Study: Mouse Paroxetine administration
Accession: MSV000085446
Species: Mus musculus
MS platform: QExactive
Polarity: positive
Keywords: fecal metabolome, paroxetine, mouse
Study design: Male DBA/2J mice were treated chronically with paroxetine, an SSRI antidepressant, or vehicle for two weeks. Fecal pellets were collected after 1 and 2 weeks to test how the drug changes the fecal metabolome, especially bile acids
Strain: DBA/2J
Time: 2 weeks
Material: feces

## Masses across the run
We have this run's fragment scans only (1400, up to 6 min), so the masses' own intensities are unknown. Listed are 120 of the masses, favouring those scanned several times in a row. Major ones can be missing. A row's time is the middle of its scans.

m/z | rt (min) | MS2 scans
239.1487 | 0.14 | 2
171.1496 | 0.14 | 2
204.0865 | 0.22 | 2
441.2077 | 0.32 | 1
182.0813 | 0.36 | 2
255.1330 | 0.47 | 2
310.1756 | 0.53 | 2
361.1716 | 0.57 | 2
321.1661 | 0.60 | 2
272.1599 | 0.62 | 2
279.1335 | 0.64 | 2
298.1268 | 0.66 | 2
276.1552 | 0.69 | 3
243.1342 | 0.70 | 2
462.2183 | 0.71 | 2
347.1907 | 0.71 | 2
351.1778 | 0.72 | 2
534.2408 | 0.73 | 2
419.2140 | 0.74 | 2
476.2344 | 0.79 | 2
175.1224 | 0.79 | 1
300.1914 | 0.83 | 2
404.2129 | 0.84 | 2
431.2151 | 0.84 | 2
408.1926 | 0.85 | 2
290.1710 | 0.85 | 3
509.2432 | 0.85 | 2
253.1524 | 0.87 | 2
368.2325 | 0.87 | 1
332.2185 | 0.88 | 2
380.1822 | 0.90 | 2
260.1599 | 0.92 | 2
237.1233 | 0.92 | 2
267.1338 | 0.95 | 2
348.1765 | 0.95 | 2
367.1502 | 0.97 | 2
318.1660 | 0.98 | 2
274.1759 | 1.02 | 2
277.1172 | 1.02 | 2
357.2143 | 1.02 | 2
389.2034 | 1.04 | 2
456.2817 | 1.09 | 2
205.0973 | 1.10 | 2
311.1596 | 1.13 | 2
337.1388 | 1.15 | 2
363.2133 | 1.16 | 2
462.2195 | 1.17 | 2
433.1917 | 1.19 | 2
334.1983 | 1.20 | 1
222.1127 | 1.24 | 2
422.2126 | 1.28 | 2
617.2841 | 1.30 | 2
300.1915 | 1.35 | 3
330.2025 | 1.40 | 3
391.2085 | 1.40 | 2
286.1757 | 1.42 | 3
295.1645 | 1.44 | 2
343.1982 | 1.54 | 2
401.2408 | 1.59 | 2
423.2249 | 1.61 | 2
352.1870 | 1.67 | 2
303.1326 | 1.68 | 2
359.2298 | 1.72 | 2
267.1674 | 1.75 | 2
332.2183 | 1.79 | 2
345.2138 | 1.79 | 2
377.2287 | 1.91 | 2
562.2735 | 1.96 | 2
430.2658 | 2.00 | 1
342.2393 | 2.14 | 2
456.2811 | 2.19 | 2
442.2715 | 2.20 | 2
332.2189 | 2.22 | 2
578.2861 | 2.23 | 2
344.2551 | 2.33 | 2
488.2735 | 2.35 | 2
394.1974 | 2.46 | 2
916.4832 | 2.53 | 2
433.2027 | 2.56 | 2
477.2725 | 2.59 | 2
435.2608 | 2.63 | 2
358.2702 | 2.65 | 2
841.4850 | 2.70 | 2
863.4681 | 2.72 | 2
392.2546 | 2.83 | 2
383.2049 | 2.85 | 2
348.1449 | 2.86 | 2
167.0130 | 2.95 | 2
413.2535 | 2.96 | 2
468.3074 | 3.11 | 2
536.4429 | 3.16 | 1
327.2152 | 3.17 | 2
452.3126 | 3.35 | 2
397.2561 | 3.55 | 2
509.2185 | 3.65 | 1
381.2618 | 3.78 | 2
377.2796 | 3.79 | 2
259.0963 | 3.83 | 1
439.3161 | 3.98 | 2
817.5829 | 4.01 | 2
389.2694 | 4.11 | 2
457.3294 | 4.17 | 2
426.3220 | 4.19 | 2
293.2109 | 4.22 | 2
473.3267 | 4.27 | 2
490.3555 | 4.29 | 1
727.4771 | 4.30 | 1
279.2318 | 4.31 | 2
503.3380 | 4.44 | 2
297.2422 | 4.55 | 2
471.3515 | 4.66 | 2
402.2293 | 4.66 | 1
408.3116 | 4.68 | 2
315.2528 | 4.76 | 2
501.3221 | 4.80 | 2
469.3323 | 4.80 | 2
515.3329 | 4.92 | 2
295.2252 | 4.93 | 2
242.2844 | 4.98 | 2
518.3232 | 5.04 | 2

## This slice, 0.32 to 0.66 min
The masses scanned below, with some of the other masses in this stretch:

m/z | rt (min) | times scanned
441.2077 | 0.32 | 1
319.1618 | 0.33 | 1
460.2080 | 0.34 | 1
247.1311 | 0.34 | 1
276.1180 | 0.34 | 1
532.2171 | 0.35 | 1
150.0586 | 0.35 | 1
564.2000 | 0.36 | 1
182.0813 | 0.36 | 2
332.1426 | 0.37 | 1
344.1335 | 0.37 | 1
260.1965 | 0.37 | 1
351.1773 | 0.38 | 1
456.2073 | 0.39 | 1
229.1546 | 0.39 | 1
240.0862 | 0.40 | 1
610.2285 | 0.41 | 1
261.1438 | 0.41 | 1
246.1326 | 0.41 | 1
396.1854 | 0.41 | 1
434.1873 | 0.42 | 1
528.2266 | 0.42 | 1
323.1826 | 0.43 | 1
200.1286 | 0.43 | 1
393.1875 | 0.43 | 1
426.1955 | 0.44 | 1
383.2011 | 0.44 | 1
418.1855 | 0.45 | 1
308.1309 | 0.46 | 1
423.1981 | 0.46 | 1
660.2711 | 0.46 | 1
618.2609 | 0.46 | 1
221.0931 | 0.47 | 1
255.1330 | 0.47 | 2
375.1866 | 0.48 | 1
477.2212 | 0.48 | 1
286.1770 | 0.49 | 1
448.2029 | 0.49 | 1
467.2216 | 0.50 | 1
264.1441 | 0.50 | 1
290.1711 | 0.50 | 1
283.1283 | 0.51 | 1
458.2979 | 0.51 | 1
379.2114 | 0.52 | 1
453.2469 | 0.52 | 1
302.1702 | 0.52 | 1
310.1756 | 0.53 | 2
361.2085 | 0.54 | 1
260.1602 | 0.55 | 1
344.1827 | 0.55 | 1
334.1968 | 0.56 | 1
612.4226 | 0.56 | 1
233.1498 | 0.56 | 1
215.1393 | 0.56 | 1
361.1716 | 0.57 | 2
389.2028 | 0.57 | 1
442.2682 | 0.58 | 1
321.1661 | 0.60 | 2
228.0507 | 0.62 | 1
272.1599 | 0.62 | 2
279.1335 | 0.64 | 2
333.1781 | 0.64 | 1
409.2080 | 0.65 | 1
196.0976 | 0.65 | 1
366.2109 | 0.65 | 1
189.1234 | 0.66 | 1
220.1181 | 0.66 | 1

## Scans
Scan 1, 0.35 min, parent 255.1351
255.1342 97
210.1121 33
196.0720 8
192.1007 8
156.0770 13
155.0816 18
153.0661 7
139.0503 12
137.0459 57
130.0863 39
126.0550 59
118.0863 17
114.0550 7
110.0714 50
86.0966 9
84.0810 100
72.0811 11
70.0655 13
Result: Tentative composition C12H19N2O4+. (p = 0.72). Likely class: Carboxylic acids and derivatives. A better scan would help confirm this.
Structure candidates for C12H18N2O4 [M+H]+, most likely first:
  Pyridosine, Cc1cc(=O)c(O)cn1CCCCC(N)C(=O)O 11%
  Furosine, NC(CCCCNCC(=O)c1ccco1)C(=O)O 4%
  none of these 85%
Annotated peaks:
  70.0655 C4H8N+
  72.0811 C4H10N+
  84.0810 C5H10N+
  86.0966 C5H12N+
  114.0550 C5H8NO2+
  118.0863 C5H12NO2+
  126.0550 C6H8NO2+
  130.0863 C6H12NO2+
  153.0661 C7H9N2O2+
  155.0816 C7H11N2O2+
  210.1121 C11H16NO3+ (loss of CH3NO)
  255.1342 C12H19N2O4+ precursor

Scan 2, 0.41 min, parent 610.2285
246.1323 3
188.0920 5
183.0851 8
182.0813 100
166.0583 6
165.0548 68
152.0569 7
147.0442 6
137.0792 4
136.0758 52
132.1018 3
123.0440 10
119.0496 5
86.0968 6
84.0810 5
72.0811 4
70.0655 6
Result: Low-mass fragments fit 86.0968 C5H12N+, 84.0810 C5H10N+, 70.0655 C4H8N+.

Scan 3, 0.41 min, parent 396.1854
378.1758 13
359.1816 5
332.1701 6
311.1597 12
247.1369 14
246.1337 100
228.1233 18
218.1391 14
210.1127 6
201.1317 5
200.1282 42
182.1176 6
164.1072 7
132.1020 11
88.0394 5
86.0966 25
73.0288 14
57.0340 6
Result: C16H30NO10+; most likely C16H29NO10 as [M+H]+. No structure assigned. (p = 0.76).
Annotated peaks:
  57.0340 C3H5O+
  73.0288 C3H5O2+
  86.0966 C5H12N+
  88.0394 C3H6NO2+
  132.1020 C6H14NO2+
  164.1072 C10H14NO+
  182.1176 C10H16NO2+
  200.1282 C10H18NO3+
  210.1127 C11H16NO3+
  218.1391 C10H20NO4+
  228.1233 C11H18NO4+
  246.1337 C11H20NO5+
  332.1701 C15H26NO7+ (loss of CH2O2 + H2O)
  378.1758 C16H28NO9+ (loss of H2O)

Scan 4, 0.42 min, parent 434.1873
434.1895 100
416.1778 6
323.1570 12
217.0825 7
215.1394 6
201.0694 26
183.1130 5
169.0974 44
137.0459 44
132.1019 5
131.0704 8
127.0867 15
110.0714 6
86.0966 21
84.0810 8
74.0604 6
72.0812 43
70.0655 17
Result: C17H32N5O4S2+; most likely C17H31N5O4S2 as [M+H]+. No structure assigned. A better scan would help confirm this. (p = 0.72).
Annotated peaks:
  70.0655 C4H8N+
  72.0812 C4H10N+
  74.0604 C3H8NO+
  84.0810 C5H10N+
  86.0966 C5H12N+
  110.0714 C5H8N3+
  127.0867 C6H11N2O+
  131.0704 C6H11O3+
  132.1019 C6H14NO2+
  169.0974 C8H13N2O2+
  183.1130 C9H15N2O2+
  215.1394 C10H19N2O3+
  217.0825 C9H17N2S2+
  323.1570 C12H27N4O2S2+
  416.1778 C17H30N5O3S2+ (loss of H2O)
  434.1895 C17H32N5O4S2+ precursor

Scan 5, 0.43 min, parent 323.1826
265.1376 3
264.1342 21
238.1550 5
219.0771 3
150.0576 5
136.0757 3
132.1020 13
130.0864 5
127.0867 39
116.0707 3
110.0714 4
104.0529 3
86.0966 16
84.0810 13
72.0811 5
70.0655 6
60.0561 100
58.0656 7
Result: Low-mass fragments fit 86.0966 C5H12N+, 84.0810 C5H10N+, 70.0655 C4H8N+, 58.0656 C3H8N+.

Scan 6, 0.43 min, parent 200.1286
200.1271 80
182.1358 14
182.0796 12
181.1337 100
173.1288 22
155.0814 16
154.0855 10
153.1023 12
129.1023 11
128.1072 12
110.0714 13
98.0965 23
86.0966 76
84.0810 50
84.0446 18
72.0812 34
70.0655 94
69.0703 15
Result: The ion is C10H18NO3+. (p = 1.00).
Annotated peaks:
  69.0703 C5H9+
  70.0655 C4H8N+
  72.0812 C4H10N+
  84.0446 C4H6NO+
  84.0810 C5H10N+
  86.0966 C5H12N+
  98.0965 C6H12N+
  128.1072 C7H14NO+ (loss of C3H4O2)
  154.0855 C8H12NO2+ (loss of C2H6O)
  200.1271 C10H18NO3+ precursor

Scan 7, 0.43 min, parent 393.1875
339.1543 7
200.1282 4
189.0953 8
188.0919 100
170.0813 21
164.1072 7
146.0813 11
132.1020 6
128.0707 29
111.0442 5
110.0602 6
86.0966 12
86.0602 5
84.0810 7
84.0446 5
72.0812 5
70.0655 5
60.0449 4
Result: C16H29N2O9+; most likely C16H28N2O9 as [M+H]+. No structure assigned. (p = 0.89). Likely class: Organooxygen compounds.
Annotated peaks:
  60.0449 C2H6NO+
  70.0655 C4H8N+
  72.0812 C4H10N+
  84.0446 C4H6NO+
  84.0810 C5H10N+
  86.0602 C4H8NO+
  86.0966 C5H12N+
  110.0602 C6H8NO+
  111.0442 C6H7O2+
  128.0707 C6H10NO2+
  132.1020 C6H14NO2+
  146.0813 C6H12NO3+
  164.1072 C10H14NO+
  170.0813 C8H12NO3+
  188.0919 C8H14NO4+
  200.1282 C10H18NO3+
  339.1543 C16H23N2O6+ (loss of 3 H2O)

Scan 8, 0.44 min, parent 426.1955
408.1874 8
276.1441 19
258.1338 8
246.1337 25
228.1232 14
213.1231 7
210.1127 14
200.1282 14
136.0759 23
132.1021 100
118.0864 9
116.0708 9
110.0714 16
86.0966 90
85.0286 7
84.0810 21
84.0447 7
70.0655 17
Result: C17H32NO11+; most likely C17H31NO11 as [M+H]+. No structure assigned. (p = 0.82).
Annotated peaks:
  70.0655 C4H8N+
  84.0447 C4H6NO+
  84.0810 C5H10N+
  85.0286 C4H5O2+
  86.0966 C5H12N+
  116.0708 C5H10NO2+
  118.0864 C5H12NO2+
  132.1021 C6H14NO2+
  136.0759 C8H10NO+
  200.1282 C10H18NO3+
  210.1127 C11H16NO3+
  228.1232 C11H18NO4+
  246.1337 C11H20NO5+
  258.1338 C12H20NO5+
  276.1441 C12H22NO6+
  408.1874 C17H30NO10+ (loss of H2O)

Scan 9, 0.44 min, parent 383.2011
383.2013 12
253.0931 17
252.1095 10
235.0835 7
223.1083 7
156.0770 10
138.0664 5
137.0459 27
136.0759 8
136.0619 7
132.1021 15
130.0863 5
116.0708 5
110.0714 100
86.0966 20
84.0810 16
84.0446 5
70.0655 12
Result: Low-mass fragments fit 86.0966 C5H12N+, 84.0810 C5H10N+, 70.0655 C4H8N+.

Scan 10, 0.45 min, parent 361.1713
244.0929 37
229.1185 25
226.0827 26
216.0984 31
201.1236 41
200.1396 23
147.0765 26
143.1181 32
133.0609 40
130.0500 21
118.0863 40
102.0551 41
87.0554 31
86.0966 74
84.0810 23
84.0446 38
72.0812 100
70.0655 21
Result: Tentatively Asp-Gln-Val, CC(C)C(NC(=O)C(CCC(N)=O)NC(=O)C(N)CC(=O)O)C(=O)O or a related isomer (C14H24N4O7, [M+H]+). (p = 0.51).
Annotated peaks:
  70.0655 C4H8N+
  72.0812 C4H10N+
  84.0446 C4H6NO+
  84.0810 C5H10N+
  86.0966 C5H12N+
  87.0554 C3H7N2O+
  102.0551 C4H8NO2+
  118.0863 C5H12NO2+
  130.0500 C5H8NO3+
  133.0609 C4H9N2O3+
  143.1181 C7H15N2O+
  147.0765 C5H11N2O3+
  200.1396 C9H18N3O2+
  201.1236 C9H17N2O3+
  216.0984 C8H14N3O4+
  226.0827 C9H12N3O4+
  229.1185 C10H17N2O4+
  244.0929 C9H14N3O5+

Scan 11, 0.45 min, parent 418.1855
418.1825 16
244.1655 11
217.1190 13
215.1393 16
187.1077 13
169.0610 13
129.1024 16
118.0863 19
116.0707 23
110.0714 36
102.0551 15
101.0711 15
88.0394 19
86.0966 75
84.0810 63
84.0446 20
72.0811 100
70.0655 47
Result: Low-mass fragments fit 169.0610 C7H9N2O3+, 118.0863 C5H12NO2+, 116.0707 C5H10NO2+, 102.0551 C4H8NO2+, 101.0711 C4H9N2O+, 88.0394 C3H6NO2+, 86.0966 C5H12N+, 84.0810 C5H10N+, 84.0446 C4H6NO+, 72.0811 C4H10N+, 70.0655 C4H8N+.

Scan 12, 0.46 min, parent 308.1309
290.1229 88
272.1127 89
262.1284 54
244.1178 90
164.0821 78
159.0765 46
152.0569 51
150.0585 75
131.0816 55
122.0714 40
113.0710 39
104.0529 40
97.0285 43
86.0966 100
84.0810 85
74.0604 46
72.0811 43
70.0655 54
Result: Low-mass fragments fit 86.0966 C5H12N+, 84.0810 C5H10N+, 74.0604 C3H8NO+, 72.0811 C4H10N+, 70.0655 C4H8N+.

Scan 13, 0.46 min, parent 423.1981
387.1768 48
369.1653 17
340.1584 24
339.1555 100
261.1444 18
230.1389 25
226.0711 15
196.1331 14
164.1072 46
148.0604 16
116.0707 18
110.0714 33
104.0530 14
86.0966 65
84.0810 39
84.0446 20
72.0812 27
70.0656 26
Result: C17H31N2O10+; most likely C17H30N2O10 as [M+H]+. No structure assigned. (p = 0.94). Likely class: Carboxylic acids and derivatives.
Structure candidates for C17H30N2O10 [M+H]+, most likely first:
  N-Fructosyl isoleucylglutamate, CCC(C)C(NCC1(O)OCC(O)C(O)C1O)C(=O)NC(CCC(=O)O)C(=O)O 14%
  CC(C)CC(NCC(=O)C(O)C(O)C(O)CO)C(=O)NC(CCC(=O)O)C(=O)O (in silico) 10%
  none of these 76%
Annotated peaks:
  70.0656 C4H8N+
  72.0812 C4H10N+
  84.0446 C4H6NO+
  84.0810 C5H10N+
  86.0966 C5H12N+
  116.0707 C5H10NO2+
  148.0604 C5H10NO4+
  164.1072 C10H14NO+
  196.1331 C11H18NO2+
  226.0711 C10H12NO5+
  230.1389 C11H20NO4+
  261.1444 C11H21N2O5+
  339.1555 C16H23N2O6+
  369.1653 C17H25N2O7+ (loss of 3 H2O)
  387.1768 C17H27N2O8+ (loss of 2 H2O)

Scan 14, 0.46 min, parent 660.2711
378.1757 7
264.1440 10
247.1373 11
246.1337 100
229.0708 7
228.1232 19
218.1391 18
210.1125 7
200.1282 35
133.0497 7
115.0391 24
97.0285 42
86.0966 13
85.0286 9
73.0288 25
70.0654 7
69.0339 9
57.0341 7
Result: Formula candidates: C26H46NO18+, score 0.84. Under C26H46NO18+: fragments: 378.1757 C16H28NO9+, 264.1440 C11H22NO6+, 246.1337 C11H20NO5+, 229.0708 C10H13O6+, 228.1232 C11H18NO4+, 218.1391 C10H20NO4+, 210.1125 C11H16NO3+, 200.1282 C10H18NO3+, 133.0497 C5H9O4+, 115.0391 C5H7O3+, 97.0285 C5H5O2+, 85.0286 C4H5O2+, 73.0288 C3H5O2+, 69.0339 C4H5O+, 57.0341 C3H5O+.

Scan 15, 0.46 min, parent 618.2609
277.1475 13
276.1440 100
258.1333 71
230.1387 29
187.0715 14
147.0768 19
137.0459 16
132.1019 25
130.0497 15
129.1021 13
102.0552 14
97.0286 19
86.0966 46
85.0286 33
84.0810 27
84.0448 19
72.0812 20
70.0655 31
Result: The ion is C24H44NO17+. A better scan would help confirm this. (p = 0.92).
Annotated peaks:
  70.0655 C4H8N+
  72.0812 C4H10N+
  84.0448 C4H6NO+
  84.0810 C5H10N+
  85.0286 C4H5O2+
  86.0966 C5H12N+
  97.0286 C5H5O2+
  102.0552 C4H8NO2+
  130.0497 C5H8NO3+
  132.1019 C6H14NO2+
  230.1387 C11H20NO4+
  258.1333 C12H20NO5+
  276.1440 C12H22NO6+

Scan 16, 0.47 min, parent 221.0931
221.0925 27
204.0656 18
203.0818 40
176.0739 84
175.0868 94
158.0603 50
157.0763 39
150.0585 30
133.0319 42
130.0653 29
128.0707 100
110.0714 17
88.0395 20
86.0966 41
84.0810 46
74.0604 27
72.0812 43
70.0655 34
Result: C11H13N2O3+; most likely C11H12N2O3 as [M+H]+. No structure assigned. (p = 0.80).
Structure candidates for C11H12N2O3 [M+H]+, most likely first:
  Oxindolylalanine, NC(CC1C(=O)Nc2ccccc21)C(=O)O 36%
  none of these 64%
Annotated peaks:
  70.0655 C4H8N+
  74.0604 C3H8NO+
  84.0810 C5H10N+
  88.0395 C3H6NO2+
  128.0707 C6H10NO2+ (loss of C5H3NO)
  130.0653 C9H8N+ (loss of C2H5NO3)
  157.0763 C10H9N2+ (loss of CH2O2 + H2O)
  158.0603 C10H8NO+ (loss of CH5NO2)
  175.0868 C10H11N2O+ (loss of CH2O2)
  203.0818 C11H11N2O2+ (loss of H2O)
  204.0656 C11H10NO3+ (loss of NH3)
  221.0925 C11H13N2O3+ precursor

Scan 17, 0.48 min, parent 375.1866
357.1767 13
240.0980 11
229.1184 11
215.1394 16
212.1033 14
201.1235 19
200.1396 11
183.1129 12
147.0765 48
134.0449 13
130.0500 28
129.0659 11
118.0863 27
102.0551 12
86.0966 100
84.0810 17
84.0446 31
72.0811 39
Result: Tentatively Leu-Asp-Gln, CC(C)CC(N)C(=O)NC(CC(=O)O)C(=O)NC(CCC(N)=O)C(=O)O or a related isomer (C15H26N4O7, [M+H]+). (p = 0.52). Likely class: Polypeptides.
Structure candidates for C15H26N4O7 [M+H]+, most likely first:
  Leu-Asp-Gln, CC(C)CC(N)C(=O)NC(CC(=O)O)C(=O)NC(CCC(N)=O)C(=O)O 16%
  none of these 84%
Annotated peaks:
  72.0811 C4H10N+
  84.0446 C4H6NO+
  84.0810 C5H10N+
  86.0966 C5H12N+
  102.0551 C4H8NO2+
  118.0863 C5H12NO2+
  129.0659 C5H9N2O2+
  130.0500 C5H8NO3+
  134.0449 C4H8NO4+
  147.0765 C5H11N2O3+
  183.1129 C9H15N2O2+
  200.1396 C9H18N3O2+
  201.1235 C9H17N2O3+
  212.1033 C9H14N3O3+
  215.1394 C10H19N2O3+
  229.1184 C10H17N2O4+
  240.0980 C10H14N3O4+
  357.1767 C15H25N4O6+ (loss of H2O)

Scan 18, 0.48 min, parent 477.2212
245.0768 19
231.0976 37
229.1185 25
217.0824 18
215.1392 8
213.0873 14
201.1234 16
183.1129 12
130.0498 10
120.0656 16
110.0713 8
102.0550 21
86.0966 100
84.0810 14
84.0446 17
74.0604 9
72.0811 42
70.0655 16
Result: Low-mass fragments fit 130.0498 C5H8NO3+, 120.0656 C4H10NO3+, 110.0713 C5H8N3+, 102.0550 C4H8NO2+, 86.0966 C5H12N+, 84.0810 C5H10N+, 84.0446 C4H6NO+, 74.0604 C3H8NO+, 72.0811 C4H10N+, 70.0655 C4H8N+.

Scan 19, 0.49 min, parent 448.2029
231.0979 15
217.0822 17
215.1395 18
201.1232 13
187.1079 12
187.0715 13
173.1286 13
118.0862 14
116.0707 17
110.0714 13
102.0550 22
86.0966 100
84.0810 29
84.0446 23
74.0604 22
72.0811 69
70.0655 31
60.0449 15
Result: Low-mass fragments fit 118.0862 C5H12NO2+, 116.0707 C5H10NO2+, 102.0550 C4H8NO2+, 86.0966 C5H12N+, 84.0810 C5H10N+, 84.0446 C4H6NO+, 74.0604 C3H8NO+, 72.0811 C4H10N+, 70.0655 C4H8N+, 60.0449 C2H6NO+.

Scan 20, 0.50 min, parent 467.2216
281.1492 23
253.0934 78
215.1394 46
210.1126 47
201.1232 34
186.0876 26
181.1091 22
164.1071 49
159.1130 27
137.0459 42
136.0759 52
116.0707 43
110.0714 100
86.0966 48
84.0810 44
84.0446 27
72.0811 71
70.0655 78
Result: Low-mass fragments fit 116.0707 C5H10NO2+, 86.0966 C5H12N+, 84.0810 C5H10N+, 84.0446 C4H6NO+, 72.0811 C4H10N+, 70.0655 C4H8N+.

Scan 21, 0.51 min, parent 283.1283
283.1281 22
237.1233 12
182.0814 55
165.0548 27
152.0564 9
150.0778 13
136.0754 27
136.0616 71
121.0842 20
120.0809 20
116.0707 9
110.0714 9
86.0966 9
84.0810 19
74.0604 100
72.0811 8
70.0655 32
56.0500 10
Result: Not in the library, but it fragments like H-Thr-Phe-OH (CC(O)C(N)C(=O)NC(Cc1ccccc1)C(=O)O) offset by +15.9949 = +O. That gives C13H18N2O5 ([M+H]+). The link is tentative.
Annotated peaks:
  56.0500 C3H6N+
  70.0655 C4H8N+
  72.0811 C4H10N+
  74.0604 C3H8NO+
  84.0810 C5H10N+
  86.0966 C5H12N+
  116.0707 C5H10NO2+
  120.0809 C8H10N+
  136.0754 C8H10NO+
  165.0548 C9H9O3+
  182.0814 C9H12NO3+
  237.1233 C12H17N2O3+ (loss of CH2O2)
  283.1281 C13H19N2O5+ precursor

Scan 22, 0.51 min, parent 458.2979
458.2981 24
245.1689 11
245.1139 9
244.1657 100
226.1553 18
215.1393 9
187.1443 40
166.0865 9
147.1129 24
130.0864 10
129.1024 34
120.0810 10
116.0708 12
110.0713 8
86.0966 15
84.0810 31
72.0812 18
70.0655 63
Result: The ion is C21H40N5O6+. (p = 0.96). Likely class: Polypeptides.
Annotated peaks:
  70.0655 C4H8N+
  72.0812 C4H10N+
  84.0810 C5H10N+
  86.0966 C5H12N+
  110.0713 C5H8N3+
  116.0708 C5H10NO2+
  120.0810 C8H10N+
  129.1024 C6H13N2O+
  130.0864 C6H12NO2+
  147.1129 C6H15N2O2+
  166.0865 C9H12NO2+
  187.1443 C9H19N2O2+
  215.1393 C10H19N2O3+
  226.1553 C11H20N3O2+
  244.1657 C11H22N3O3+
  245.1139 C10H17N2O5+
  458.2981 C21H40N5O6+ precursor

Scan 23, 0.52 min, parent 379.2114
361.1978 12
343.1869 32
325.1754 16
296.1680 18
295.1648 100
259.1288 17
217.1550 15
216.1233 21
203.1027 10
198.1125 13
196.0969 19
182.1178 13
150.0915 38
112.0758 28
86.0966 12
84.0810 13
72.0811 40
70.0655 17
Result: Low-mass fragments fit 86.0966 C5H12N+, 84.0810 C5H10N+, 72.0811 C4H10N+, 70.0655 C4H8N+.

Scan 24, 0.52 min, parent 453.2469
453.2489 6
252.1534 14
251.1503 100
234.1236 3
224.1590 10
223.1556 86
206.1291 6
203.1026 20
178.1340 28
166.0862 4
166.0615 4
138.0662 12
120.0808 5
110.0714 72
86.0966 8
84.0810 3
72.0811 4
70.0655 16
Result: C20H33N6O6+; most likely C20H32N6O6 as [M+H]+. No structure assigned. (p = 0.99).
Annotated peaks:
  70.0655 C4H8N+
  86.0966 C5H12N+
  110.0714 C5H8N3+
  120.0808 C8H10N+
  138.0662 C6H8N3O+
  178.1340 C10H16N3+
  203.1026 C8H15N2O4+
  206.1291 C11H16N3O+
  223.1556 C11H19N4O+
  453.2489 C20H33N6O6+ precursor

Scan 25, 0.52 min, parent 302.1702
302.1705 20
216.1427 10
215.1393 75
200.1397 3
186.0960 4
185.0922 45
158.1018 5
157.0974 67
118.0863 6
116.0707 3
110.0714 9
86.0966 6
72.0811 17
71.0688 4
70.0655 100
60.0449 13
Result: [M+H]+ of C13H23N3O5; probably Ser-Pro-Val, CC(C)C(NC(=O)C1CCCN1C(=O)C(N)CO)C(=O)O or a near isomer. (p = 0.72). Likely class: Carboxylic acids and derivatives.
Annotated peaks:
  60.0449 C2H6NO+
  70.0655 C4H8N+
  72.0811 C4H10N+
  86.0966 C5H12N+
  110.0714 C5H8N3+
  118.0863 C5H12NO2+
  157.0974 C7H13N2O2+
  185.0922 C8H13N2O3+
  215.1393 C10H19N2O3+ (loss of C3H5NO2)
  302.1705 C13H24N3O5+ precursor

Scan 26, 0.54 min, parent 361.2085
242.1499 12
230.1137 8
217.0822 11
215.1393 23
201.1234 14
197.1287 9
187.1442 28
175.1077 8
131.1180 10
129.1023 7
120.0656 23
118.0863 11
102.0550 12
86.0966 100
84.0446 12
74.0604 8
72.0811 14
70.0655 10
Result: Tentatively Leu-Gln-Thr, CC(C)CC(N)C(=O)NC(CCC(N)=O)C(=O)NC(C(=O)O)C(C)O or a related isomer (C15H28N4O6, [M+H]+). (p = 0.52).
Structure candidates for C15H28N4O6 [M+H]+, most likely first:
  Leu-Gln-Thr, CC(C)CC(N)C(=O)NC(CCC(N)=O)C(=O)NC(C(=O)O)C(C)O 33%
  Leu-Thr-Gln, CC(C)CC(N)C(=O)NC(C(=O)NC(CCC(N)=O)C(=O)O)C(C)O 5%
  Ile-Gln-Thr, CCC(C)C(N)C(=O)NC(CCC(N)=O)C(=O)NC(C(=O)O)C(C)O 5%
  none of these 57%
Annotated peaks:
  70.0655 C4H8N+
  72.0811 C4H10N+
  74.0604 C3H8NO+
  84.0446 C4H6NO+
  86.0966 C5H12N+
  102.0550 C4H8NO2+
  118.0863 C5H12NO2+
  120.0656 C4H10NO3+
  129.1023 C6H13N2O+
  131.1180 C6H15N2O+
  175.1077 C7H15N2O3+
  187.1442 C9H19N2O2+
  197.1287 C10H17N2O2+
  201.1234 C9H17N2O3+
  215.1393 C10H19N2O3+
  217.0822 C8H13N2O5+
  230.1137 C9H16N3O4+
  242.1499 C11H20N3O3+

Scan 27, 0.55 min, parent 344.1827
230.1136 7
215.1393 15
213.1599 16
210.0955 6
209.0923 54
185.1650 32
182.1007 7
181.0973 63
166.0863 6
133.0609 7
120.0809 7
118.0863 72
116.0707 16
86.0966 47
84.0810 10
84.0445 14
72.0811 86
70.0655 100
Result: C15H26N3O6+; most likely C15H25N3O6 as [M+H]+. No structure assigned. (p = 0.95).
Structure candidates for C15H25N3O6 [M+H]+, most likely first:
  Glu-Pro-Val, CC(C)C(NC(=O)C1CCCN1C(=O)C(N)CCC(=O)O)C(=O)O 25%
  Glu-Val-Pro, CC(C)C(NC(=O)C(N)CCC(=O)O)C(=O)N1CCCC1C(=O)O 12%
  none of these 63%
Annotated peaks:
  70.0655 C4H8N+
  72.0811 C4H10N+
  84.0445 C4H6NO+
  84.0810 C5H10N+
  86.0966 C5H12N+
  116.0707 C5H10NO2+
  118.0863 C5H12NO2+
  120.0809 C8H10N+
  133.0609 C4H9N2O3+
  166.0863 C9H12NO2+
  181.0973 C9H13N2O2+
  185.1650 C10H21N2O+
  209.0923 C10H13N2O3+
  213.1599 C11H21N2O2+
  215.1393 C10H19N2O3+
  230.1136 C9H16N3O4+

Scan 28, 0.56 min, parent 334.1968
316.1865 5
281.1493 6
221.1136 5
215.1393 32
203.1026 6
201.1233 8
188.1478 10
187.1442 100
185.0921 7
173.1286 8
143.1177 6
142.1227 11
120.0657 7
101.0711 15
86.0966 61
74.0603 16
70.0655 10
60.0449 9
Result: Tentatively Leu-Thr-Thr, CC(C)CC(N)C(=O)NC(C(=O)NC(C(=O)O)C(C)O)C(C)O or a related isomer (C14H27N3O6, [M+H]+). (p = 0.51).
Structure candidates for C14H27N3O6 [M+H]+, most likely first:
  Leu-Thr-Thr, CC(C)CC(N)C(=O)NC(C(=O)NC(C(=O)O)C(C)O)C(C)O 28%
  Ile-Thr-Thr, CCC(C)C(N)C(=O)NC(C(=O)NC(C(=O)O)C(C)O)C(C)O 8%
  none of these 64%
Annotated peaks:
  60.0449 C2H6NO+
  70.0655 C4H8N+
  74.0603 C3H8NO+
  86.0966 C5H12N+
  101.0711 C4H9N2O+
  120.0657 C4H10NO3+
  142.1227 C8H16NO+
  143.1177 C7H15N2O+
  173.1286 C8H17N2O2+
  185.0921 C8H13N2O3+
  187.1442 C9H19N2O2+
  201.1233 C9H17N2O3+
  203.1026 C8H15N2O4+
  215.1393 C10H19N2O3+
  221.1136 C8H17N2O5+
  281.1493 C14H21N2O4+ (loss of 2 H2O + NH3)
  316.1865 C14H26N3O5+ (loss of H2O)

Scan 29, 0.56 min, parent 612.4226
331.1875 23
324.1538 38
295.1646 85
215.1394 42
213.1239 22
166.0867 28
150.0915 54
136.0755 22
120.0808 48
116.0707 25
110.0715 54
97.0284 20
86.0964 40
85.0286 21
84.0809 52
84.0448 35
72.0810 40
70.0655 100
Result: Low-mass fragments fit 120.0808 C8H10N+, 116.0707 C5H10NO2+, 86.0964 C5H12N+, 85.0286 C4H5O2+, 84.0809 C5H10N+, 84.0448 C4H6NO+, 72.0810 C4H10N+, 70.0655 C4H8N+. Formula candidates: C32H58N3O8+, score 0.18.

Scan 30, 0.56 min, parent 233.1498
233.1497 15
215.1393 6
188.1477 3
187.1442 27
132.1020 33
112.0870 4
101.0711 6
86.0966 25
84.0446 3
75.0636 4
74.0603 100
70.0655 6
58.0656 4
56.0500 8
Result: C10H21N2O4+; most likely C10H20N2O4 as [M+H]+. No structure assigned. (p = 0.98). Likely class: Carboxylic acids and derivatives.
Annotated peaks:
  56.0500 C3H6N+
  70.0655 C4H8N+
  74.0603 C3H8NO+
  86.0966 C5H12N+
  101.0711 C4H9N2O+
  132.1020 C6H14NO2+
  187.1442 C9H19N2O2+ (loss of CH2O2)
  215.1393 C10H19N2O3+ (loss of H2O)
  233.1497 C10H21N2O4+ precursor

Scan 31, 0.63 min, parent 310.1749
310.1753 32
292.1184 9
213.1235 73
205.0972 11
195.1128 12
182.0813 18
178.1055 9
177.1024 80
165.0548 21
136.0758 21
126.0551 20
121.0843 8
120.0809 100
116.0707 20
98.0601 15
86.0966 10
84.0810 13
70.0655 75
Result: Tentatively Pro-Pro-Pro, O=C(O)C1CCCN1C(=O)C1CCCN1C(=O)C1CCCN1 or a related isomer (C15H23N3O4, [M+H]+). (p = 0.61). Likely class: Polypeptides.
Annotated peaks:
  70.0655 C4H8N+
  84.0810 C5H10N+
  86.0966 C5H12N+
  98.0601 C5H8NO+
  116.0707 C5H10NO2+
  120.0809 C8H10N+
  126.0551 C6H8NO2+
  136.0758 C8H10NO+
  165.0548 C9H9O3+
  177.1024 C10H13N2O+
  182.0813 C9H12NO3+
  195.1128 C10H15N2O2+
  205.0972 C11H13N2O2+
  213.1235 C10H17N2O3+ (loss of C5H7NO)
  310.1753 C15H24N3O4+ precursor

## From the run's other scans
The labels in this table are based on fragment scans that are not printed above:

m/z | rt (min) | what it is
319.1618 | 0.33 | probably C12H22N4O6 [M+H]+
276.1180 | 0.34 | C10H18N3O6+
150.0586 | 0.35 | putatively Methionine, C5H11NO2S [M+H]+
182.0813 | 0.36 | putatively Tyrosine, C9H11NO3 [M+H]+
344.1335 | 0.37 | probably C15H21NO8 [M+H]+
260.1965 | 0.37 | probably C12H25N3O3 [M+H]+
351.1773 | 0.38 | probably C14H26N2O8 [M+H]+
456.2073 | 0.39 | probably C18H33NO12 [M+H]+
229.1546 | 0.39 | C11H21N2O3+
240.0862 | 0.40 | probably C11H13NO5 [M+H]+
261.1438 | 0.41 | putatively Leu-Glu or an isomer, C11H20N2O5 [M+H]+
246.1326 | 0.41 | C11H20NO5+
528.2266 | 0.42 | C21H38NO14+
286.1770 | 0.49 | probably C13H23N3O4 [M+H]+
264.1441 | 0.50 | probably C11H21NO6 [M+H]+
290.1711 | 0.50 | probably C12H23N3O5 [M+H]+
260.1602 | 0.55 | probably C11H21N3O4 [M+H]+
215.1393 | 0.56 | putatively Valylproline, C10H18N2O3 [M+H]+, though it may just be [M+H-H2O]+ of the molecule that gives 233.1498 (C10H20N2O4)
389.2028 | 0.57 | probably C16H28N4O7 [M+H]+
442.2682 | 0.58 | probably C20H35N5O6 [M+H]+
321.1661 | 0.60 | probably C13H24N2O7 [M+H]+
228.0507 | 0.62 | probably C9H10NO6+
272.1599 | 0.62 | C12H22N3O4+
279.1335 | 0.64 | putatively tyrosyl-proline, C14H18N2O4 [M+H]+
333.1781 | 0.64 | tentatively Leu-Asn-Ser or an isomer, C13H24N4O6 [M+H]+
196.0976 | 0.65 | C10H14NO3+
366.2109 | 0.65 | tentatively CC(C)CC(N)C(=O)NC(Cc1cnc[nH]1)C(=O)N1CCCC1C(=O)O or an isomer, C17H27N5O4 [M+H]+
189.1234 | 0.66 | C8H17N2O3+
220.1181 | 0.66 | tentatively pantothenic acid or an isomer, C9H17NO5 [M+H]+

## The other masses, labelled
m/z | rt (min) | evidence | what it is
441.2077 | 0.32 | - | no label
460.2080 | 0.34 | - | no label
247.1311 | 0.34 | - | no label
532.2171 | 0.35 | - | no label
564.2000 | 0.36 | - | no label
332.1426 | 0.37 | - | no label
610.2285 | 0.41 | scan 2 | no label
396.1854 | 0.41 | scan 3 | probably C16H29NO10 [M+H]+
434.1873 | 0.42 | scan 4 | probably C17H31N5O4S2 [M+H]+
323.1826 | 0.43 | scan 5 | no label
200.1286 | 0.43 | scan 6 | C10H18NO3+
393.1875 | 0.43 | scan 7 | probably C16H28N2O9 [M+H]+
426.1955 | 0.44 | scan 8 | probably C17H31NO11 [M+H]+
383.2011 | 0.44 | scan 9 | no label
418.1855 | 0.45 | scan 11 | no label
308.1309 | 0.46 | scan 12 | no label
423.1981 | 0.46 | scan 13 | probably C17H30N2O10 [M+H]+
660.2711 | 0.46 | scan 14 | no label
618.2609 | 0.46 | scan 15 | probably C24H44NO17+
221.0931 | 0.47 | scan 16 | probably C11H12N2O3 [M+H]+
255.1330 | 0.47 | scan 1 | tentatively C12H19N2O4+
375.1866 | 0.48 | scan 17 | tentatively Leu-Asp-Gln or an isomer, C15H26N4O7 [M+H]+
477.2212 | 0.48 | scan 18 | no label
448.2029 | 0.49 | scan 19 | no label
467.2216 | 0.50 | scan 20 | no label
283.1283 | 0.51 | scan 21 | probably C13H18N2O5 [M+H]+
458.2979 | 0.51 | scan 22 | C21H40N5O6+
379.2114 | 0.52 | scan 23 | no label
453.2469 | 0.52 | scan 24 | probably C20H32N6O6 [M+H]+
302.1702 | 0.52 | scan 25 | likely Ser-Pro-Val or an isomer, C13H23N3O5 [M+H]+
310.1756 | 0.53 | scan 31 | tentatively Pro-Pro-Pro or an isomer, C15H23N3O4 [M+H]+
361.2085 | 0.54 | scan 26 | tentatively Leu-Gln-Thr or an isomer, C15H28N4O6 [M+H]+
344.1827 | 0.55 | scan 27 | probably C15H25N3O6 [M+H]+
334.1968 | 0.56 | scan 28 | tentatively Leu-Thr-Thr or an isomer, C14H27N3O6 [M+H]+
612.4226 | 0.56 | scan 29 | no label
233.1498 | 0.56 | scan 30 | probably C10H20N2O4 [M+H]+
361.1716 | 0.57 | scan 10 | tentatively Asp-Gln-Val or an isomer, C14H24N4O7 [M+H]+
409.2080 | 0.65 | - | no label